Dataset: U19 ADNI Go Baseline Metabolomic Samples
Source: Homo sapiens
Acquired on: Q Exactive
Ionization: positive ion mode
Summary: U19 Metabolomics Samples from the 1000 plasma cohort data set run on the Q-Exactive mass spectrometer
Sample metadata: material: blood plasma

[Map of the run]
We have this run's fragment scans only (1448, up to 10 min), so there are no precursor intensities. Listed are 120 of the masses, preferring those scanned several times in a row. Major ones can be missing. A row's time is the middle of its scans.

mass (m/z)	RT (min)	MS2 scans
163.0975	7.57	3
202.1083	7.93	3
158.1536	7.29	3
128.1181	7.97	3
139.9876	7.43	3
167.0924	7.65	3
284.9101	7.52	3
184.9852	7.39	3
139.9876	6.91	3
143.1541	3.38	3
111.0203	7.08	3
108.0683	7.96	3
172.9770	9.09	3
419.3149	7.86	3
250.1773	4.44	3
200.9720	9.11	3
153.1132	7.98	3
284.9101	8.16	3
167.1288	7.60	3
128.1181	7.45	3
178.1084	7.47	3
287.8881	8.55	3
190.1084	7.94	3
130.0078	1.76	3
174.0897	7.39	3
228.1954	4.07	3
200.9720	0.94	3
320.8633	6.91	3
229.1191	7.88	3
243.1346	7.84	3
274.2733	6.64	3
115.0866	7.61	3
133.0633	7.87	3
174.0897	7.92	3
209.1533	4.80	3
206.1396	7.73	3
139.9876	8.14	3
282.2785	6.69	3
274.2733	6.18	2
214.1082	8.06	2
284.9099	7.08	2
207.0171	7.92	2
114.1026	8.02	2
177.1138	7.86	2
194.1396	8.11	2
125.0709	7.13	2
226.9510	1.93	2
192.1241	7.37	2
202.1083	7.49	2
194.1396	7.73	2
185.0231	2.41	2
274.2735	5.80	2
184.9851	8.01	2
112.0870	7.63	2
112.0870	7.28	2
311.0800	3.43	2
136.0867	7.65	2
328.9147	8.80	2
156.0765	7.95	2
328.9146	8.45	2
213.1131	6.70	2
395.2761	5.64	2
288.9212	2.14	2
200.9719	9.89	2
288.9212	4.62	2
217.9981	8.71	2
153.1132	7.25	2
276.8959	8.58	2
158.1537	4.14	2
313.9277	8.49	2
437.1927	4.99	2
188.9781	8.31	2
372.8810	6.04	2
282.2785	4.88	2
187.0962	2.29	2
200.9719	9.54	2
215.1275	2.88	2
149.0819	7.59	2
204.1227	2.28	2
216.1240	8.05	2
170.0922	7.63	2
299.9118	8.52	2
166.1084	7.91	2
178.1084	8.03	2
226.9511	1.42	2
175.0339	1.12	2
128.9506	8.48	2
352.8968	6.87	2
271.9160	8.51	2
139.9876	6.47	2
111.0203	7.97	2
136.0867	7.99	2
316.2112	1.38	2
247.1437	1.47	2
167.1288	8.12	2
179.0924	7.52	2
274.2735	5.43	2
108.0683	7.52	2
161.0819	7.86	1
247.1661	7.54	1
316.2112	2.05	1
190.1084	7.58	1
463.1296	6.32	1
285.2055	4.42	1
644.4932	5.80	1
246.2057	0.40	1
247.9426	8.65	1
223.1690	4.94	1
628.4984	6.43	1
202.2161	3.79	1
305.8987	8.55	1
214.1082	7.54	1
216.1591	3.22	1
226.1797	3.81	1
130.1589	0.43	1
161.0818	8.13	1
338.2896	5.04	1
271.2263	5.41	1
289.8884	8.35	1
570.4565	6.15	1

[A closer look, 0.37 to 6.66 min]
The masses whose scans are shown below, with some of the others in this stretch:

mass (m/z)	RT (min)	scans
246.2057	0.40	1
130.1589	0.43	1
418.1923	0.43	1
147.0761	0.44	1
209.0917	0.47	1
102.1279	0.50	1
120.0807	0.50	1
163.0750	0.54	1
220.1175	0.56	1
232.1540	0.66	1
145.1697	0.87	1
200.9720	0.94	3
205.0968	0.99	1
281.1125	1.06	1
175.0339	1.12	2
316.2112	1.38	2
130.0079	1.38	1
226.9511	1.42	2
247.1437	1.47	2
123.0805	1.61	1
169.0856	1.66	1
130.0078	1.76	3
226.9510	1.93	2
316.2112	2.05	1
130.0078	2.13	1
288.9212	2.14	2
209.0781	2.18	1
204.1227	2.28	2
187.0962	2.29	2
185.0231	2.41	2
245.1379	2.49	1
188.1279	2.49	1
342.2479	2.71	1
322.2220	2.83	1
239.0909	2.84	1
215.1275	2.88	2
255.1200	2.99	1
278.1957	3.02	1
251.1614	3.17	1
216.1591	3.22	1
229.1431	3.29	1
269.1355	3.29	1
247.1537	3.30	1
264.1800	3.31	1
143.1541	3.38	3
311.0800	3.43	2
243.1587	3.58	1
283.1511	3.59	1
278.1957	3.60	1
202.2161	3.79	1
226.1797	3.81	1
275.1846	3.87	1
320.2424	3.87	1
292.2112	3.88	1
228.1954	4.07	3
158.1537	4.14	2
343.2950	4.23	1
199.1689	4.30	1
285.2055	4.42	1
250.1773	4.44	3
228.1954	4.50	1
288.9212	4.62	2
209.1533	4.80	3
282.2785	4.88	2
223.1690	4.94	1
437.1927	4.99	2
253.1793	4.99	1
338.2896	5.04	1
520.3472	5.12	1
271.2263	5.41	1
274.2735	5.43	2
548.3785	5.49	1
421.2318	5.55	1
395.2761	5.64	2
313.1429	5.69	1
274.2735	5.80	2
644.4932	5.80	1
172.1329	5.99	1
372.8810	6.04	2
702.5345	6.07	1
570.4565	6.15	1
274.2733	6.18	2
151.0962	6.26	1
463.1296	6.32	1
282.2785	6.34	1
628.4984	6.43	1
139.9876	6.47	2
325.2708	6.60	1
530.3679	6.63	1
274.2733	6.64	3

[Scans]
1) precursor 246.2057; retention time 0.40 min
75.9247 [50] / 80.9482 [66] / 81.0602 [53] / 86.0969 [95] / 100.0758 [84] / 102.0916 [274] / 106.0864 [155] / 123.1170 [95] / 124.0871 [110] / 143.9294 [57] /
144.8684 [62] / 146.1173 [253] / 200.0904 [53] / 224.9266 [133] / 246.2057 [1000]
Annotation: Composition C13H28NO3+; not identified further.
Assigned peaks:
  86.0969 C5H12N+
  100.0758 C5H10NO+
  102.0916 C5H12NO+
  106.0864 C4H12NO2+
  123.1170 C9H15+
  146.1173 C7H16NO2+
  246.2057 precursor

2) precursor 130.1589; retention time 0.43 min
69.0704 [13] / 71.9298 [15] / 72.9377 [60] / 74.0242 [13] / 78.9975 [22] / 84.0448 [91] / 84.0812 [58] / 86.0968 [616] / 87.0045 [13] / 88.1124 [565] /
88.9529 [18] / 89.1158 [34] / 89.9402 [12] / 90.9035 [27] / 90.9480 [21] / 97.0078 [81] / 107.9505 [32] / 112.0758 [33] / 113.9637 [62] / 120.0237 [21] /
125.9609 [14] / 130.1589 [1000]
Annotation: Composition C8H20N+; not identified further.
Assigned peaks:
  86.0968 C5H12N+ loss of C3H8
  88.1124 C5H14N+ loss of C3H6
  130.1589 precursor

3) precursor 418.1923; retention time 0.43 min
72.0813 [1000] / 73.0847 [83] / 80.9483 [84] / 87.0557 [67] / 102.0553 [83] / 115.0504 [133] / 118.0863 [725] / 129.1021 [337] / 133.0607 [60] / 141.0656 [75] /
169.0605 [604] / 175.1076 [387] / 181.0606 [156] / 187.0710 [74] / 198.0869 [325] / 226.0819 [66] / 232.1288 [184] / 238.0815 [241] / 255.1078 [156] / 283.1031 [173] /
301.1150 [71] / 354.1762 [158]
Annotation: Ion C16H28N5O8+, likely [M+H]+ of C16H27N5O8; structure open.
Chance of each structure for C16H27N5O8 [M+H]+:
  CC(C)C(NC(=O)CNC(=O)CNC(=O)CNC(=O)C(N)CCC(=O)O)C(=O)O (in silico): 0.21
  other: 0.79
Assigned peaks:
  72.0813 C4H10N+
  87.0557 C3H7N2O+
  102.0553 C4H8NO2+
  115.0504 C4H7N2O2+
  118.0863 C5H12NO2+
  129.1021 C6H13N2O+
  133.0607 C4H9N2O3+
  141.0656 C6H9N2O2+
  169.0605 C7H9N2O3+
  175.1076 C7H15N2O3+
  181.0606 C8H9N2O3+
  187.0710 C7H11N2O4+
  198.0869 C8H12N3O3+
  226.0819 C9H12N3O4+
  232.1288 C9H18N3O4+
  238.0815 C10H12N3O4+
  283.1031 C11H15N4O5+
  354.1762 C15H24N5O5+ loss of CH2O2 + H2O

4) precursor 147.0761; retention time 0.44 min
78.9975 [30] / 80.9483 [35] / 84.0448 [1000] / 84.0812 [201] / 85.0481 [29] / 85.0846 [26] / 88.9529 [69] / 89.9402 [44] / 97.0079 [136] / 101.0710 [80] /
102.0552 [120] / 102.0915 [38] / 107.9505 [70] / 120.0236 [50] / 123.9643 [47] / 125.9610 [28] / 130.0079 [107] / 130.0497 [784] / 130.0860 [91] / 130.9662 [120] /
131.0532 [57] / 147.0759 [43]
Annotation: Best structure, with high confidence: Glutamine, NC(=O)CCC(N)C(=O)O (C5H10N2O3, [M+H]+).
Chance of each structure for C5H10N2O3 [M+H]+:
  Glutamine, NC(=O)CCC(N)C(=O)O: 0.94
  other: 0.06
Assigned peaks:
  84.0448 C4H6NO+ loss of CH5NO2
  101.0710 C4H9N2O+ loss of CH2O2
  102.0552 C4H8NO2+ loss of CH3NO
  130.0497 C5H8NO3+ loss of NH3
  147.0759 precursor

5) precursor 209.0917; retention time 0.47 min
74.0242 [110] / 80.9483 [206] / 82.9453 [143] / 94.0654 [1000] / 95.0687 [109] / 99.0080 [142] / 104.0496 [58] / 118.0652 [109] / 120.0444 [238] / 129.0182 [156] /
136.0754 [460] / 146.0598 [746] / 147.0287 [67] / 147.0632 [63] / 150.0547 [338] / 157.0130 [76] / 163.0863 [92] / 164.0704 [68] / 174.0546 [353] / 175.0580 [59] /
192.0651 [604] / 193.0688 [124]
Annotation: [M+H]+, C10H12N2O3, Nc1ccccc1C(=O)CC(N)C(=O)O, Kynurenine [level 2].
Assigned peaks:
  74.0242 C2H4NO2+
  94.0654 C6H8N+ from *c1ccccc1N
  99.0080 C4H3O3+
  104.0496 C7H6N+
  118.0652 C8H8N+ loss of C2H5NO3
  120.0444 C7H6NO+ from *C(=O)c1ccccc1N
  136.0754 C8H10NO+ from *CC(=O)c1ccccc1N
  146.0598 C9H8NO+ loss of CH5NO2
  150.0547 C8H8NO2+ loss of C2H5NO
  163.0863 C9H11N2O+ loss of CH2O2
  164.0704 C9H10NO2+ loss of CH3NO
  174.0546 C10H8NO2+ loss of H2O + NH3
  192.0651 C10H10NO3+ loss of NH3

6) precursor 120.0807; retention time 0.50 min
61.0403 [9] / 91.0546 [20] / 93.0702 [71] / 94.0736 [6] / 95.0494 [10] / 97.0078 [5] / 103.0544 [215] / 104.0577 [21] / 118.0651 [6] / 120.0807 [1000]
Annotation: Composition C8H10N+; not identified further.
Assigned peaks:
  91.0546 C7H7+ loss of CH3N
  93.0702 C7H9+ loss of HCN
  103.0544 C8H7+ loss of NH3
  120.0807 precursor

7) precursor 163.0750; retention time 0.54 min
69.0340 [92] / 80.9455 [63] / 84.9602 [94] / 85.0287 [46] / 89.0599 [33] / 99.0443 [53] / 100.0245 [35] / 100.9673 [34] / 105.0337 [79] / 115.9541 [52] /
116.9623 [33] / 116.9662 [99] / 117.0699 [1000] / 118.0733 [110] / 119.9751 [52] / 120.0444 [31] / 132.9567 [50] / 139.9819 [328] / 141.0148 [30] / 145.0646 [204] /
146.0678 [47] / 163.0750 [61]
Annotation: Ion C10H11O2+, likely [M+H]+ of C10H10O2; structure open.
Chance of each structure for C10H10O2 [M+H]+:
  4-phenylbut-3-enoic acid, O=C(O)CC=Cc1ccccc1: 0.25
  other: 0.75
Assigned peaks:
  69.0340 C4H5O+ loss of C6H6O
  85.0287 C4H5O2+ loss of C6H6
  99.0443 C5H7O2+ loss of C5H4
  105.0337 C7H5O+ loss of C3H6O
  117.0699 C9H9+ loss of CH2O2
  145.0646 C10H9O+ loss of H2O
  163.0750 precursor

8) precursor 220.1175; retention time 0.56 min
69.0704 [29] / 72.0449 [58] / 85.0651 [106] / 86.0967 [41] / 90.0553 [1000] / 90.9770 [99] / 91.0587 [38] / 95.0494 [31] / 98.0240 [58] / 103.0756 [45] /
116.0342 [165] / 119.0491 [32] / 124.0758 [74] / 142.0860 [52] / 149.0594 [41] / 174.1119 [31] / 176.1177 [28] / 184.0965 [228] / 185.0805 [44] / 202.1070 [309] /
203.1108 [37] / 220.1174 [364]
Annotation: [M+H]+ of pantothenic acid (C9H17NO5); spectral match. C(O)(C(=O)NCCC(=O)O)C(C)(C)CO.
Assigned peaks:
  69.0704 C5H9+
  72.0449 C3H6NO+
  85.0651 C5H9O+
  86.0967 C5H12N+
  90.0553 C3H8NO2+
  95.0494 C6H7O+
  98.0240 C4H4NO2+
  103.0756 C5H11O2+ from *C(O)C(C)(C)CO
  116.0342 C4H6NO3+ from *C(=O)NCCC(=O)O
  124.0758 C7H10NO+
  142.0860 C7H12NO2+ loss of C2H6O3
  174.1119 C8H16NO3+ loss of CH2O2
  184.0965 C9H14NO3+ loss of 2 H2O
  202.1070 C9H16NO4+ loss of H2O
  220.1174 precursor

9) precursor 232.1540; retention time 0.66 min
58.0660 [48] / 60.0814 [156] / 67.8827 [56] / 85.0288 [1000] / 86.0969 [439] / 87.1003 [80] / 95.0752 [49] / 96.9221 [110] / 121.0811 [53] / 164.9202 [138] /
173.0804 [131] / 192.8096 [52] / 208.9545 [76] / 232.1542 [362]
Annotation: Level 3: CAR 4:0 | C11H21NO4 | [M+H]+. Branching and the place of the chain on the backbone are not determined.
Assigned peaks:
  58.0660 C3H8N+
  60.0814 C3H10N+
  85.0288 C4H5O2+
  86.0969 C5H12N+
  173.0804 C8H13O4+ loss of C3H9N
  232.1542 precursor

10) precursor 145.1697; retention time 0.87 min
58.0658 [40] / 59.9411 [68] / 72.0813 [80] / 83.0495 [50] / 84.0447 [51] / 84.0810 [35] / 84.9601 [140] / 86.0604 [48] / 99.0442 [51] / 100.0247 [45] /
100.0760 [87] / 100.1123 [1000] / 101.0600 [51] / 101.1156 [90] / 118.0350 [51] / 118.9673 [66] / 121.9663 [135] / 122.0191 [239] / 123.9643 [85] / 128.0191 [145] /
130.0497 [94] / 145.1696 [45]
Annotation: Ion C8H21N2+, likely [M+H]+ of C8H20N2; structure open.
Assigned peaks:
  72.0813 C4H10N+ loss of C4H11N
  100.1123 C6H14N+ loss of C2H7N
  145.1696 precursor

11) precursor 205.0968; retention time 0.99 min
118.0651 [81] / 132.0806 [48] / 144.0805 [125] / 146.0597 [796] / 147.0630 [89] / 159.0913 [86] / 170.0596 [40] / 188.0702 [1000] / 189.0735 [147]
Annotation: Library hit: Tryptophan; C11H12N2O2; [M+H]+; NC(Cc1c[nH]c2ccccc12)C(=O)O. The spectrum does not separate it from O=C(O)CNCc1c[nH]c2ccccc12.
Assigned peaks:
  118.0651 C8H8N+ loss of C3H5NO2
  132.0806 C9H10N+ loss of C2H3NO2
  144.0805 C10H10N+ loss of CH3NO2
  146.0597 C9H8NO+ loss of C2H5NO
  159.0913 C10H11N2+ loss of CH2O2
  170.0596 C11H8NO+ loss of H2O + NH3
  188.0702 C11H10NO2+ loss of NH3

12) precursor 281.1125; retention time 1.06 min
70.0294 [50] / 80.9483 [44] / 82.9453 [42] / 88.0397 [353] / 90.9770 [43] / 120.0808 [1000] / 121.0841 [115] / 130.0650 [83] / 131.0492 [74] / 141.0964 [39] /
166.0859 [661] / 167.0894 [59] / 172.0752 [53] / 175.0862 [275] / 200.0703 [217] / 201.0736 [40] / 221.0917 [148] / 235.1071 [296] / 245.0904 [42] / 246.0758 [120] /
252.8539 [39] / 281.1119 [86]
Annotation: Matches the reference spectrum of Asp-Phe. Formula C13H16N2O5, ion [M+H]+, structure NC(CC(=O)O)C(O)=NC(Cc1ccccc1)C(=O)O.
Assigned peaks:
  70.0294 C3H4NO+
  88.0397 C3H6NO2+
  120.0808 C8H10N+ phenylalanine immonium
  130.0650 C9H8N+
  131.0492 C9H7O+
  166.0859 C9H12NO2+
  172.0752 C11H10NO+
  175.0862 C10H11N2O+
  200.0703 C12H10NO2+
  221.0917 C11H13N2O3+ from *C(N)C(O)=NC(Cc1ccccc1)C(=O)O
  235.1071 C12H15N2O3+ loss of CH2O2
  246.0758 C13H12NO4+ loss of H2O + NH3
  281.1119 precursor

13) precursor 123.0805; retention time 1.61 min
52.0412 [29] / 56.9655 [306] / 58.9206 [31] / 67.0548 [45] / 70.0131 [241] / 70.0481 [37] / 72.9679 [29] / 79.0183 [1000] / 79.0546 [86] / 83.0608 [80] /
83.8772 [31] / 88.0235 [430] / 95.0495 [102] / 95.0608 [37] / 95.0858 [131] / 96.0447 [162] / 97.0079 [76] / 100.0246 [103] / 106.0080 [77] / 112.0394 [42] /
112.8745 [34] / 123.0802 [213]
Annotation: Ion C8H11O+, likely [M+H]+ of C8H10O; structure open.

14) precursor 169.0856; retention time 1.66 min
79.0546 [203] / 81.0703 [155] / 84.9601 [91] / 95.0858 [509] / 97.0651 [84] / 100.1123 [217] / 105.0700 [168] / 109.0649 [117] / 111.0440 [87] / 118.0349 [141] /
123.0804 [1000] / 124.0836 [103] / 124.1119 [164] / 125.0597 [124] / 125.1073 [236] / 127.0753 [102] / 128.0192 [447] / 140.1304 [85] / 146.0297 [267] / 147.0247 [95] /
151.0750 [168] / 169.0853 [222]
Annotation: Ion C9H13O3+, likely [M+H]+ of C9H12O3; structure open.
Assigned peaks:
  79.0546 C6H7+ loss of C3H6O3
  81.0703 C6H9+ loss of C3H4O3
  95.0858 C7H11+ loss of C2H2O3
  97.0651 C6H9O+ loss of C3H4O2
  105.0700 C8H9+ loss of CH2O2 + H2O
  109.0649 C7H9O+ loss of C2H4O2
  111.0440 C6H7O2+ loss of C3H6O
  123.0804 C8H11O+ loss of CH2O2
  125.0597 C7H9O2+ loss of C2H4O
  127.0753 C7H11O2+ loss of C2H2O
  151.0750 C9H11O2+ loss of H2O
  169.0853 precursor

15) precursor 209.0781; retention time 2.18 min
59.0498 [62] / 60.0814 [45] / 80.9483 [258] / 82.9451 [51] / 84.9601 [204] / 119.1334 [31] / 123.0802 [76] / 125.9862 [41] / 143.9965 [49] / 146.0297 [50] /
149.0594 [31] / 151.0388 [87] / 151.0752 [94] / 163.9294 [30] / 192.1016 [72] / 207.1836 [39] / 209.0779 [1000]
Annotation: Composition C9H14NaO4+; not identified further. Another ion of the same compound would help confirm this.

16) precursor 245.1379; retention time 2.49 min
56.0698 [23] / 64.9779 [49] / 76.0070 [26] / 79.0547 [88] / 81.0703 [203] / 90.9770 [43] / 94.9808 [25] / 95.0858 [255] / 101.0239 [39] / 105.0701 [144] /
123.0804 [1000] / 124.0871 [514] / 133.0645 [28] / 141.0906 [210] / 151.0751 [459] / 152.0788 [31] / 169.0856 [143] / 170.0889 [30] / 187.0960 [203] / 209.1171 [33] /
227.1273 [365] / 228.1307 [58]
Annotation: Ion C12H21O5+, likely [M+H]+ of C12H20O5; structure open.
Assigned peaks:
  79.0547 C6H7+
  81.0703 C6H9+
  95.0858 C7H11+
  105.0701 C8H9+
  123.0804 C8H11O+
  141.0906 C8H13O2+
  151.0751 C9H11O2+
  169.0856 C9H13O3+ loss of C3H8O2
  187.0960 C9H15O4+ loss of C3H6O
  227.1273 C12H19O4+ loss of H2O

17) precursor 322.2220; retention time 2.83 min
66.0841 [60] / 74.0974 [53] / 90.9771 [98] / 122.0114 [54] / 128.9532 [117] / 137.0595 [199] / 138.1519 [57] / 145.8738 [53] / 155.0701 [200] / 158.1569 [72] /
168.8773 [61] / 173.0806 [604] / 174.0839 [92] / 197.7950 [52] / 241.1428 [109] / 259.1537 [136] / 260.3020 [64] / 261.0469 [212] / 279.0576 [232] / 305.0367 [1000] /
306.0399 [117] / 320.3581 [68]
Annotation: Best ion formula, uncertain: C15H32NO6+. Another ion of the same compound would help confirm this. Some main peaks are unassigned, so the spectrum may be mixed.

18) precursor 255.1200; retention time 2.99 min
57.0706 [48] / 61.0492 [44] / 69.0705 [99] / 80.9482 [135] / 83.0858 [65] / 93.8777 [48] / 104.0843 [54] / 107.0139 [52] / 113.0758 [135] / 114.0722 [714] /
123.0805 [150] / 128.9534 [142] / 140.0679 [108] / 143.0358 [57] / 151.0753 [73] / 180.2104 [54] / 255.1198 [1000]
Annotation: Composition C11H20NaO5+; not identified further. Another ion of the same compound would help confirm this.

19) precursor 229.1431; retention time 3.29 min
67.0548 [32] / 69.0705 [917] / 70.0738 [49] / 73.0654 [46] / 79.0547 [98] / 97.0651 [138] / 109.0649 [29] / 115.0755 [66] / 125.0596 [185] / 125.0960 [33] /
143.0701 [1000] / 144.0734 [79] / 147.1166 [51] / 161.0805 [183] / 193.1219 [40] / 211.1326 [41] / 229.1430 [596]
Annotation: Ion C12H21O4+, likely [M+H]+ of C12H20O4; structure open.
Chance of each structure for C12H20O4 [M+H]+:
  1,7-dioxacyclotetradecane-8,14-dione, O=C1CCCCCC(=O)OCCCCCO1: 0.22
  CC1(C)COC(=O)CCCCCC(=O)OC1 (in silico): 0.05
  other: 0.73
Assigned peaks:
  69.0705 C5H9+
  73.0654 C4H9O+
  79.0547 C6H7+
  97.0651 C6H9O+
  115.0755 C6H11O2+
  125.0596 C7H9O2+
  143.0701 C7H11O3+ loss of C5H10O
  147.1166 C11H15+
  161.0805 C7H13O4+ loss of C5H8
  211.1326 C12H19O3+ loss of H2O
  229.1430 precursor

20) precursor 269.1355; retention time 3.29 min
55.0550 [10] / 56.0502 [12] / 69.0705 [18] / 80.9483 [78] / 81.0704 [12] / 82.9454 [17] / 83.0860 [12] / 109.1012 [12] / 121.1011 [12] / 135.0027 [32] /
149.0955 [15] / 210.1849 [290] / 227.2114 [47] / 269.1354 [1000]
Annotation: Best ion formula, uncertain: C12H22NaO5+.

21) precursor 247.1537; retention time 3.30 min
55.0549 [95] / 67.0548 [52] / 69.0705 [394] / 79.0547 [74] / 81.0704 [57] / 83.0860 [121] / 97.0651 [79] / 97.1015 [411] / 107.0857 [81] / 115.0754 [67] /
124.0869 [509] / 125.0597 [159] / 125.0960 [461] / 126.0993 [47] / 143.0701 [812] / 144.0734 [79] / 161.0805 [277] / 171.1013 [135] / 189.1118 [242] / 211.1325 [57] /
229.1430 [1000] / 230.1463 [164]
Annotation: [M+H]+ of C12H22O5; best candidate, uncertain: 9-(3-hydroxypropoxy)-9-oxononanoic acid, O=C(O)CCCCCCCC(=O)OCCCO.
Chance of each structure for C12H22O5 [M+H]+:
  9-(3-hydroxypropoxy)-9-oxononanoic acid, O=C(O)CCCCCCCC(=O)OCCCO: 0.55
  7-(5-hydroxypentoxy)-7-oxoheptanoic acid, O=C(O)CCCCCC(=O)OCCCCCO: 0.08
  9-(2-hydroxypropoxy)-9-oxononanoic acid, CC(O)COC(=O)CCCCCCCC(=O)O: 0.04
  other: 0.33
Assigned peaks:
  55.0549 C4H7+
  67.0548 C5H7+
  69.0705 C5H9+
  79.0547 C6H7+
  81.0704 C6H9+
  83.0860 C6H11+
  97.0651 C6H9O+
  97.1015 C7H13+
  107.0857 C8H11+
  115.0754 C6H11O2+
  125.0597 C7H9O2+
  125.0960 C8H13O+
  143.0701 C7H11O3+
  161.0805 C7H13O4+ loss of C5H10O
  171.1013 C9H15O3+ loss of C3H8O2
  189.1118 C9H17O4+ loss of C3H6O
  211.1325 C12H19O3+ loss of 2 H2O
  229.1430 C12H21O4+ loss of H2O

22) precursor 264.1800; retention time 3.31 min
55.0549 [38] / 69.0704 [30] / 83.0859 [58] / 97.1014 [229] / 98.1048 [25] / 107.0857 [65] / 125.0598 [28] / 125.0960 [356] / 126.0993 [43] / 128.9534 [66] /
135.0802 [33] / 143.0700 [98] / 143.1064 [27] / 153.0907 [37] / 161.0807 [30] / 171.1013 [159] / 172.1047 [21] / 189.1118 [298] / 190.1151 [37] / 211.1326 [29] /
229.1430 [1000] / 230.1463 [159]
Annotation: Comes out with scan 21, and the two masses fit one molecule, C12H22O5, as [M+H]+ there and [M+NH4]+ here. Tentatively 9-(3-hydroxypropoxy)-9-oxononanoic acid, O=C(O)CCCCCCCC(=O)OCCCO or a related isomer (C12H22O5, [M+NH4]+).
Chance of each structure for C12H22O5 [M+NH4]+:
  9-(3-hydroxypropoxy)-9-oxononanoic acid, O=C(O)CCCCCCCC(=O)OCCCO: 0.31
  9-(2-hydroxypropoxy)-9-oxononanoic acid, CC(O)COC(=O)CCCCCCCC(=O)O: 0.19
  other: 0.50
Assigned peaks:
  83.0859 C6H11+
  97.1014 C7H13+
  107.0857 C8H11+
  125.0960 C8H13O+
  143.0700 C7H11O3+
  171.1013 C9H15O3+
  189.1118 C9H17O4+ loss of C3H9NO
  229.1430 C12H21O4+ loss of H2O + NH3

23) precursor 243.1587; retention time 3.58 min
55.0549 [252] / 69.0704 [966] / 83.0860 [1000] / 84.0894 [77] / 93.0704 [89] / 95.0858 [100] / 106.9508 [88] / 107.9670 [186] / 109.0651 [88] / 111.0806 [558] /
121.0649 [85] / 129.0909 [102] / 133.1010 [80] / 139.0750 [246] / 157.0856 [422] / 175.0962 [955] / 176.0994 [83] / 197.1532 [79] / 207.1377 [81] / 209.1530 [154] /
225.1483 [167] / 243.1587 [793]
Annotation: Ion C13H23O4+, likely [M+H]+ of C13H22O4; structure open.
Chance of each structure for C13H22O4 [M+H]+:
  1,7-dioxacyclopentadecane-8,15-dione, O=C1CCCCCCC(=O)OCCCCCO1: 0.23
  3,3-dimethyl-1,5-dioxacyclotridecane-6,13-dione, CC1(C)COC(=O)CCCCCCC(=O)OC1: 0.16
  2,4-dimethyl-1,5-dioxacyclotridecane-6,13-dione, CC1CC(C)OC(=O)CCCCCCC(=O)O1: 0.07
  2,2-dimethyl-1,5-dioxacyclotridecane-6,13-dione, CC1(C)CCOC(=O)CCCCCCC(=O)O1: 0.04
  other: 0.50
Assigned peaks:
  55.0549 C4H7+
  69.0704 C5H9+
  83.0860 C6H11+
  93.0704 C7H9+
  95.0858 C7H11+
  109.0651 C7H9O+
  111.0806 C7H11O+
  121.0649 C8H9O+
  129.0909 C7H13O2+
  133.1010 C10H13+
  139.0750 C8H11O2+
  157.0856 C8H13O3+ loss of C5H10O
  175.0962 C8H15O4+ loss of C5H8
  197.1532 C12H21O2+ loss of CH2O2
  207.1377 C13H19O2+ loss of 2 H2O
  225.1483 C13H21O3+ loss of H2O
  243.1587 precursor

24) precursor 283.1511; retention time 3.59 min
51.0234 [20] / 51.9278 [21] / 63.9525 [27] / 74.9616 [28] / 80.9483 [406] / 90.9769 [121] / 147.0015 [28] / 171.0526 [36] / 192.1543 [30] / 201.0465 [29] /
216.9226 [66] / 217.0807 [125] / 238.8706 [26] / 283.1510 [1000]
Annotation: Composition C13H24NaO5+; not identified further. Another ion of the same compound would help confirm this.

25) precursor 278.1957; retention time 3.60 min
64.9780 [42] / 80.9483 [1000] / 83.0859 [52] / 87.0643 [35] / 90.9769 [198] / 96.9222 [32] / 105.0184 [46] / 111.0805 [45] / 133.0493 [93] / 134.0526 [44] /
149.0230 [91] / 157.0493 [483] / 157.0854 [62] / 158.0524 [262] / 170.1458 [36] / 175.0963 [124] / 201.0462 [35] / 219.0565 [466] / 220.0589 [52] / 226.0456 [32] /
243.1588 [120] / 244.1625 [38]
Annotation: Best ion formula, uncertain: C13H28NO5+. Another ion of the same compound would help confirm this. Some main peaks are unassigned, so the spectrum may be mixed.

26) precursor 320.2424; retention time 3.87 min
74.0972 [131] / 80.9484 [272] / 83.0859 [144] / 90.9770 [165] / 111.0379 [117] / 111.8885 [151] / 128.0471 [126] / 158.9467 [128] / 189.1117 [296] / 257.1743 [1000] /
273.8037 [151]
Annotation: Best ion formula, uncertain: C16H34NO5+.
Assigned peaks:
  74.0972 C4H12N+
  83.0859 C6H11+
  189.1117 C9H17O4+
  257.1743 C14H25O4+

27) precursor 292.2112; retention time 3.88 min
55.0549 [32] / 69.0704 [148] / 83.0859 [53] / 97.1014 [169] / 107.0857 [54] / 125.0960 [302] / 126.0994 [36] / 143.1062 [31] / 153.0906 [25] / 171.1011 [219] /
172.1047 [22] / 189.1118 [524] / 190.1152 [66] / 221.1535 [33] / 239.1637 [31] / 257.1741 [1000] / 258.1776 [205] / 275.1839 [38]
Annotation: [M+NH4]+ of C14H26O5; best candidate, uncertain: neopentyl glycol azelate, CC(C)(CO)COC(=O)CCCCCCCC(=O)O. Likely class: Hydroxy acids and derivatives.
Chance of each structure for C14H26O5 [M+NH4]+:
  neopentyl glycol azelate, CC(C)(CO)COC(=O)CCCCCCCC(=O)O: 0.54
  9-(5-hydroxypentoxy)-9-oxononanoic acid, O=C(O)CCCCCCCC(=O)OCCCCCO: 0.04
  other: 0.42
Assigned peaks:
  69.0704 C5H9+
  83.0859 C6H11+
  97.1014 C7H13+
  107.0857 C8H11+
  125.0960 C8H13O+
  189.1118 C9H17O4+
  257.1741 C14H25O4+ loss of H2O + NH3

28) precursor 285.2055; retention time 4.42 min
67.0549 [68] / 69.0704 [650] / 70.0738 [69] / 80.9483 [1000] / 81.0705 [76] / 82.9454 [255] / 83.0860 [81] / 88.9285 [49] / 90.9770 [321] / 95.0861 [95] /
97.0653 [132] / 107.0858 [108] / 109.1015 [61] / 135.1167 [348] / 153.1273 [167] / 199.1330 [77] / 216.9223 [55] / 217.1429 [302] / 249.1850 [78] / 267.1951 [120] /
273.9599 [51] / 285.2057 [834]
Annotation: Composition C16H29O4+; not identified further. A better scan would help confirm this.
Assigned peaks:
  67.0549 C5H7+
  69.0704 C5H9+
  81.0705 C6H9+
  83.0860 C6H11+
  95.0861 C7H11+
  97.0653 C6H9O+
  107.0858 C8H11+
  109.1015 C8H13+
  135.1167 C10H15+
  153.1273 C10H17O+
  199.1330 C11H19O3+ loss of C5H10O
  217.1429 C11H21O4+ loss of C5H8
  249.1850 C16H25O2+ loss of 2 H2O
  267.1951 C16H27O3+ loss of H2O
  285.2057 precursor

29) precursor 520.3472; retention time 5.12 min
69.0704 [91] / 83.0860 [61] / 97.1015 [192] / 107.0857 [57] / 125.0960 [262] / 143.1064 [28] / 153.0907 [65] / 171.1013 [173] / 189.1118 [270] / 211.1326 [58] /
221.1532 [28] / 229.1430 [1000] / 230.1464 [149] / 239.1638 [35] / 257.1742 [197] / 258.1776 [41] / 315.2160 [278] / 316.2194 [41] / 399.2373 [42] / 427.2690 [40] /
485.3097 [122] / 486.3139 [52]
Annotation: Best ion formula, uncertain: C26H50NO9+.
Assigned peaks:
  69.0704 C5H9+
  83.0860 C6H11+
  97.1015 C7H13+
  107.0857 C8H11+
  125.0960 C8H13O+
  153.0907 C9H13O2+
  171.1013 C9H15O3+
  189.1118 C9H17O4+
  211.1326 C12H19O3+
  229.1430 C12H21O4+
  257.1742 C14H25O4+
  315.2160 C17H31O5+
  485.3097 C26H45O8+ loss of H2O + NH3

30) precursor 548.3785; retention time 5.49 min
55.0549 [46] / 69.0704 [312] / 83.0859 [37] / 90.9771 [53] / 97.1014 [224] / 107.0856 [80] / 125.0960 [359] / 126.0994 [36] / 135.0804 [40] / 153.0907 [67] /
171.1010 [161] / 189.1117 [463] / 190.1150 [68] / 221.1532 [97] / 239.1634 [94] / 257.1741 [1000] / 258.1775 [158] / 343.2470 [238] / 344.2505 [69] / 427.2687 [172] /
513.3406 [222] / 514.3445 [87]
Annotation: Ion C28H54NO9+, likely [M+NH4]+ of C28H50O9; structure open.
Assigned peaks:
  55.0549 C4H7+
  69.0704 C5H9+
  97.1014 C7H13+
  107.0856 C8H11+
  125.0960 C8H13O+
  153.0907 C9H13O2+
  171.1010 C9H15O3+
  189.1117 C9H17O4+
  221.1532 C14H21O2+
  239.1634 C14H23O3+
  257.1741 C14H25O4+
  343.2470 C19H35O5+
  513.3406 C28H49O8+ loss of H2O + NH3

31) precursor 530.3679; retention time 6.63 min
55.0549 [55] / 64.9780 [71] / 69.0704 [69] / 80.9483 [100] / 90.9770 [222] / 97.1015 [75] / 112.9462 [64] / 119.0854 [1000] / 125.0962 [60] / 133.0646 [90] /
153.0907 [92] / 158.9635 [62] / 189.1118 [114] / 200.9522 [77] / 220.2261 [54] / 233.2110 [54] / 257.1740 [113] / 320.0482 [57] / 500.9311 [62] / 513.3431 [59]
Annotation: Best ion formula, uncertain: C28H52NO8+.
Assigned peaks:
  55.0549 C4H7+
  69.0704 C5H9+
  97.1015 C7H13+
  119.0854 C9H11+
  125.0962 C8H13O+
  133.0646 C9H9O+
  153.0907 C9H13O2+
  189.1118 C9H17O4+
  233.2110 C13H29O3+
  257.1740 C14H25O4+
  513.3431 C28H49O8+ loss of NH3

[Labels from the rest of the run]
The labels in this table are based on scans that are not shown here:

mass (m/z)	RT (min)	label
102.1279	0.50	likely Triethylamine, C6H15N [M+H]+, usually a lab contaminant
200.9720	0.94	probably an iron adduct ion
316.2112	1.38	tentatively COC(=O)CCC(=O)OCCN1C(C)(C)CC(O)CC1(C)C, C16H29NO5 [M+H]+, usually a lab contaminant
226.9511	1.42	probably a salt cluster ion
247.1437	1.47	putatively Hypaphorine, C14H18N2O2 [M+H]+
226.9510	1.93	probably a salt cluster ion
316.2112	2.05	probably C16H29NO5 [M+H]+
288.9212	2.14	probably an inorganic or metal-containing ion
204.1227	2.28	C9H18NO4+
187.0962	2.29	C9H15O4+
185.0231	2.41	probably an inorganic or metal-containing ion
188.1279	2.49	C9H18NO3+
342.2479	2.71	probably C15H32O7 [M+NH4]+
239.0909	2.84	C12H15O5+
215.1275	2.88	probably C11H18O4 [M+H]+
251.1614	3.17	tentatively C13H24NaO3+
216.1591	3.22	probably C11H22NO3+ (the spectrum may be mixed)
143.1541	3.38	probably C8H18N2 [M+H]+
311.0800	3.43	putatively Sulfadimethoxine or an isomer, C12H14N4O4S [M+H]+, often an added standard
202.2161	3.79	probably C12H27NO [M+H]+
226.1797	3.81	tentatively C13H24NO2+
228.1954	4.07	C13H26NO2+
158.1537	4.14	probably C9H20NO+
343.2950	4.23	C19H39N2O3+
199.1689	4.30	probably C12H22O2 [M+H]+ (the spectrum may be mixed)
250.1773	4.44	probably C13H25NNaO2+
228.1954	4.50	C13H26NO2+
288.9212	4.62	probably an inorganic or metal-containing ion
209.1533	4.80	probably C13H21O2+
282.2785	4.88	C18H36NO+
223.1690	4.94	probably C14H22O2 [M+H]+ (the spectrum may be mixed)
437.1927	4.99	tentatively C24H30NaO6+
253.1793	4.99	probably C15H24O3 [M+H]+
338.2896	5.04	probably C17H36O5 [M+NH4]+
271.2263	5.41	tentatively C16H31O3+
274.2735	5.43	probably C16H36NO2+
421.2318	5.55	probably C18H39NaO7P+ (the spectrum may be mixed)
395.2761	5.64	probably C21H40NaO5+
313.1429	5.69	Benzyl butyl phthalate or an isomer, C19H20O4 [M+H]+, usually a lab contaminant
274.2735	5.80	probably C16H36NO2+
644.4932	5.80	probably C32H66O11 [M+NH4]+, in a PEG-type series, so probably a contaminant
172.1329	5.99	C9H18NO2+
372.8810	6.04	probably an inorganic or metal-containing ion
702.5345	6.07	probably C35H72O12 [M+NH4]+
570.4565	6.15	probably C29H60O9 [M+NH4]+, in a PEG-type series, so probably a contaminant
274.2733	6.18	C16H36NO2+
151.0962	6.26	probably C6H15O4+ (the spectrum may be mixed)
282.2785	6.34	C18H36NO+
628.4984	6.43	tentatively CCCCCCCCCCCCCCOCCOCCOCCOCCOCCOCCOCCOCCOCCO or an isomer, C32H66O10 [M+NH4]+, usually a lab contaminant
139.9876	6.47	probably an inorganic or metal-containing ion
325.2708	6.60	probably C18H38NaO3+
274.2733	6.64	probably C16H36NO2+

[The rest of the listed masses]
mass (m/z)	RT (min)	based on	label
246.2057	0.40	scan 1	C13H28NO3+
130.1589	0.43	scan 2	C8H20N+
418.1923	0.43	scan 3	probably C16H27N5O8 [M+H]+
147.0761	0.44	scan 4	Glutamine, C5H10N2O3 [M+H]+
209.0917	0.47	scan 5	putatively Kynurenine, C10H12N2O3 [M+H]+
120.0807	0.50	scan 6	C8H10N+
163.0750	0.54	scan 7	probably C10H10O2 [M+H]+
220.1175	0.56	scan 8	putatively pantothenic acid, C9H17NO5 [M+H]+
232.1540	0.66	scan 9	CAR 4:0, C11H21NO4 [M+H]+
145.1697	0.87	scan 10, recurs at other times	probably C8H20N2 [M+H]+ (perhaps background, or a peak's tail)
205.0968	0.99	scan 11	putatively Tryptophan or an isomer, C11H12N2O2 [M+H]+
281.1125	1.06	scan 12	putatively Asp-Phe, C13H16N2O5 [M+H]+
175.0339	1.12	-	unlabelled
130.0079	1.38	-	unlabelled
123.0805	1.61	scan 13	probably C8H10O [M+H]+
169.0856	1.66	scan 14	probably C9H12O3 [M+H]+
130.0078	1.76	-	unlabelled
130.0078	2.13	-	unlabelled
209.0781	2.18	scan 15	probably C9H14NaO4+
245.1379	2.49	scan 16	probably C12H20O5 [M+H]+
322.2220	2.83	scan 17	tentatively C15H32NO6+ (the spectrum may be mixed)
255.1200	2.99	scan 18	probably C11H20NaO5+
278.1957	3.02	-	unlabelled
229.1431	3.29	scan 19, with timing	probably [M+H-H2O]+ of the molecule that gives 247.1537 (tentatively 9-(3-hydroxypropoxy)-9-oxononanoic acid), usually a lab contaminant
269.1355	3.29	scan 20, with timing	probably [M+Na]+ of the molecule that gives 247.1537 (tentatively 9-(3-hydroxypropoxy)-9-oxononanoic acid), usually a lab contaminant
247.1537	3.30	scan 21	tentatively 9-(3-hydroxypropoxy)-9-oxononanoic acid, C12H22O5 [M+H]+, usually a lab contaminant
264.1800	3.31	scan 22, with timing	probably [M+NH4]+ of the molecule that gives 247.1537 (tentatively 9-(3-hydroxypropoxy)-9-oxononanoic acid), usually a lab contaminant
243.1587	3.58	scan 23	probably C13H22O4 [M+H]+
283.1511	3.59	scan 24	probably C13H24NaO5+
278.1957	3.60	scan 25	tentatively C13H28NO5+ (the spectrum may be mixed)
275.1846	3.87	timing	probably [M+H]+ of the molecule that gives 292.2112 (tentatively neopentyl glycol azelate), usually a lab contaminant
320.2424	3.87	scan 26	tentatively C16H34NO5+
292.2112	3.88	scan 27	tentatively neopentyl glycol azelate, C14H26O5 [M+NH4]+, usually a lab contaminant
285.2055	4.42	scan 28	probably C16H29O4+
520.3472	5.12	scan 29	tentatively C26H50NO9+
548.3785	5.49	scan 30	probably C28H50O9 [M+NH4]+
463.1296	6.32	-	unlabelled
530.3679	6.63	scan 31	tentatively C28H52NO8+

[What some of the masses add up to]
- At 3.30 min, 4 masses probably come from one molecule, tentatively 9-(3-hydroxypropoxy)-9-oxononanoic acid (C12H22O5), usually a lab contaminant: 247.1537 [M+H]+, 269.1355 [M+Na]+, 264.1800 [M+NH4]+ and 229.1431 [M+H-H2O]+.
- At 3.88 min, 2 masses probably come from one molecule, tentatively neopentyl glycol azelate (C14H26O5), usually a lab contaminant: 292.2112 [M+NH4]+ and 275.1846 [M+H]+.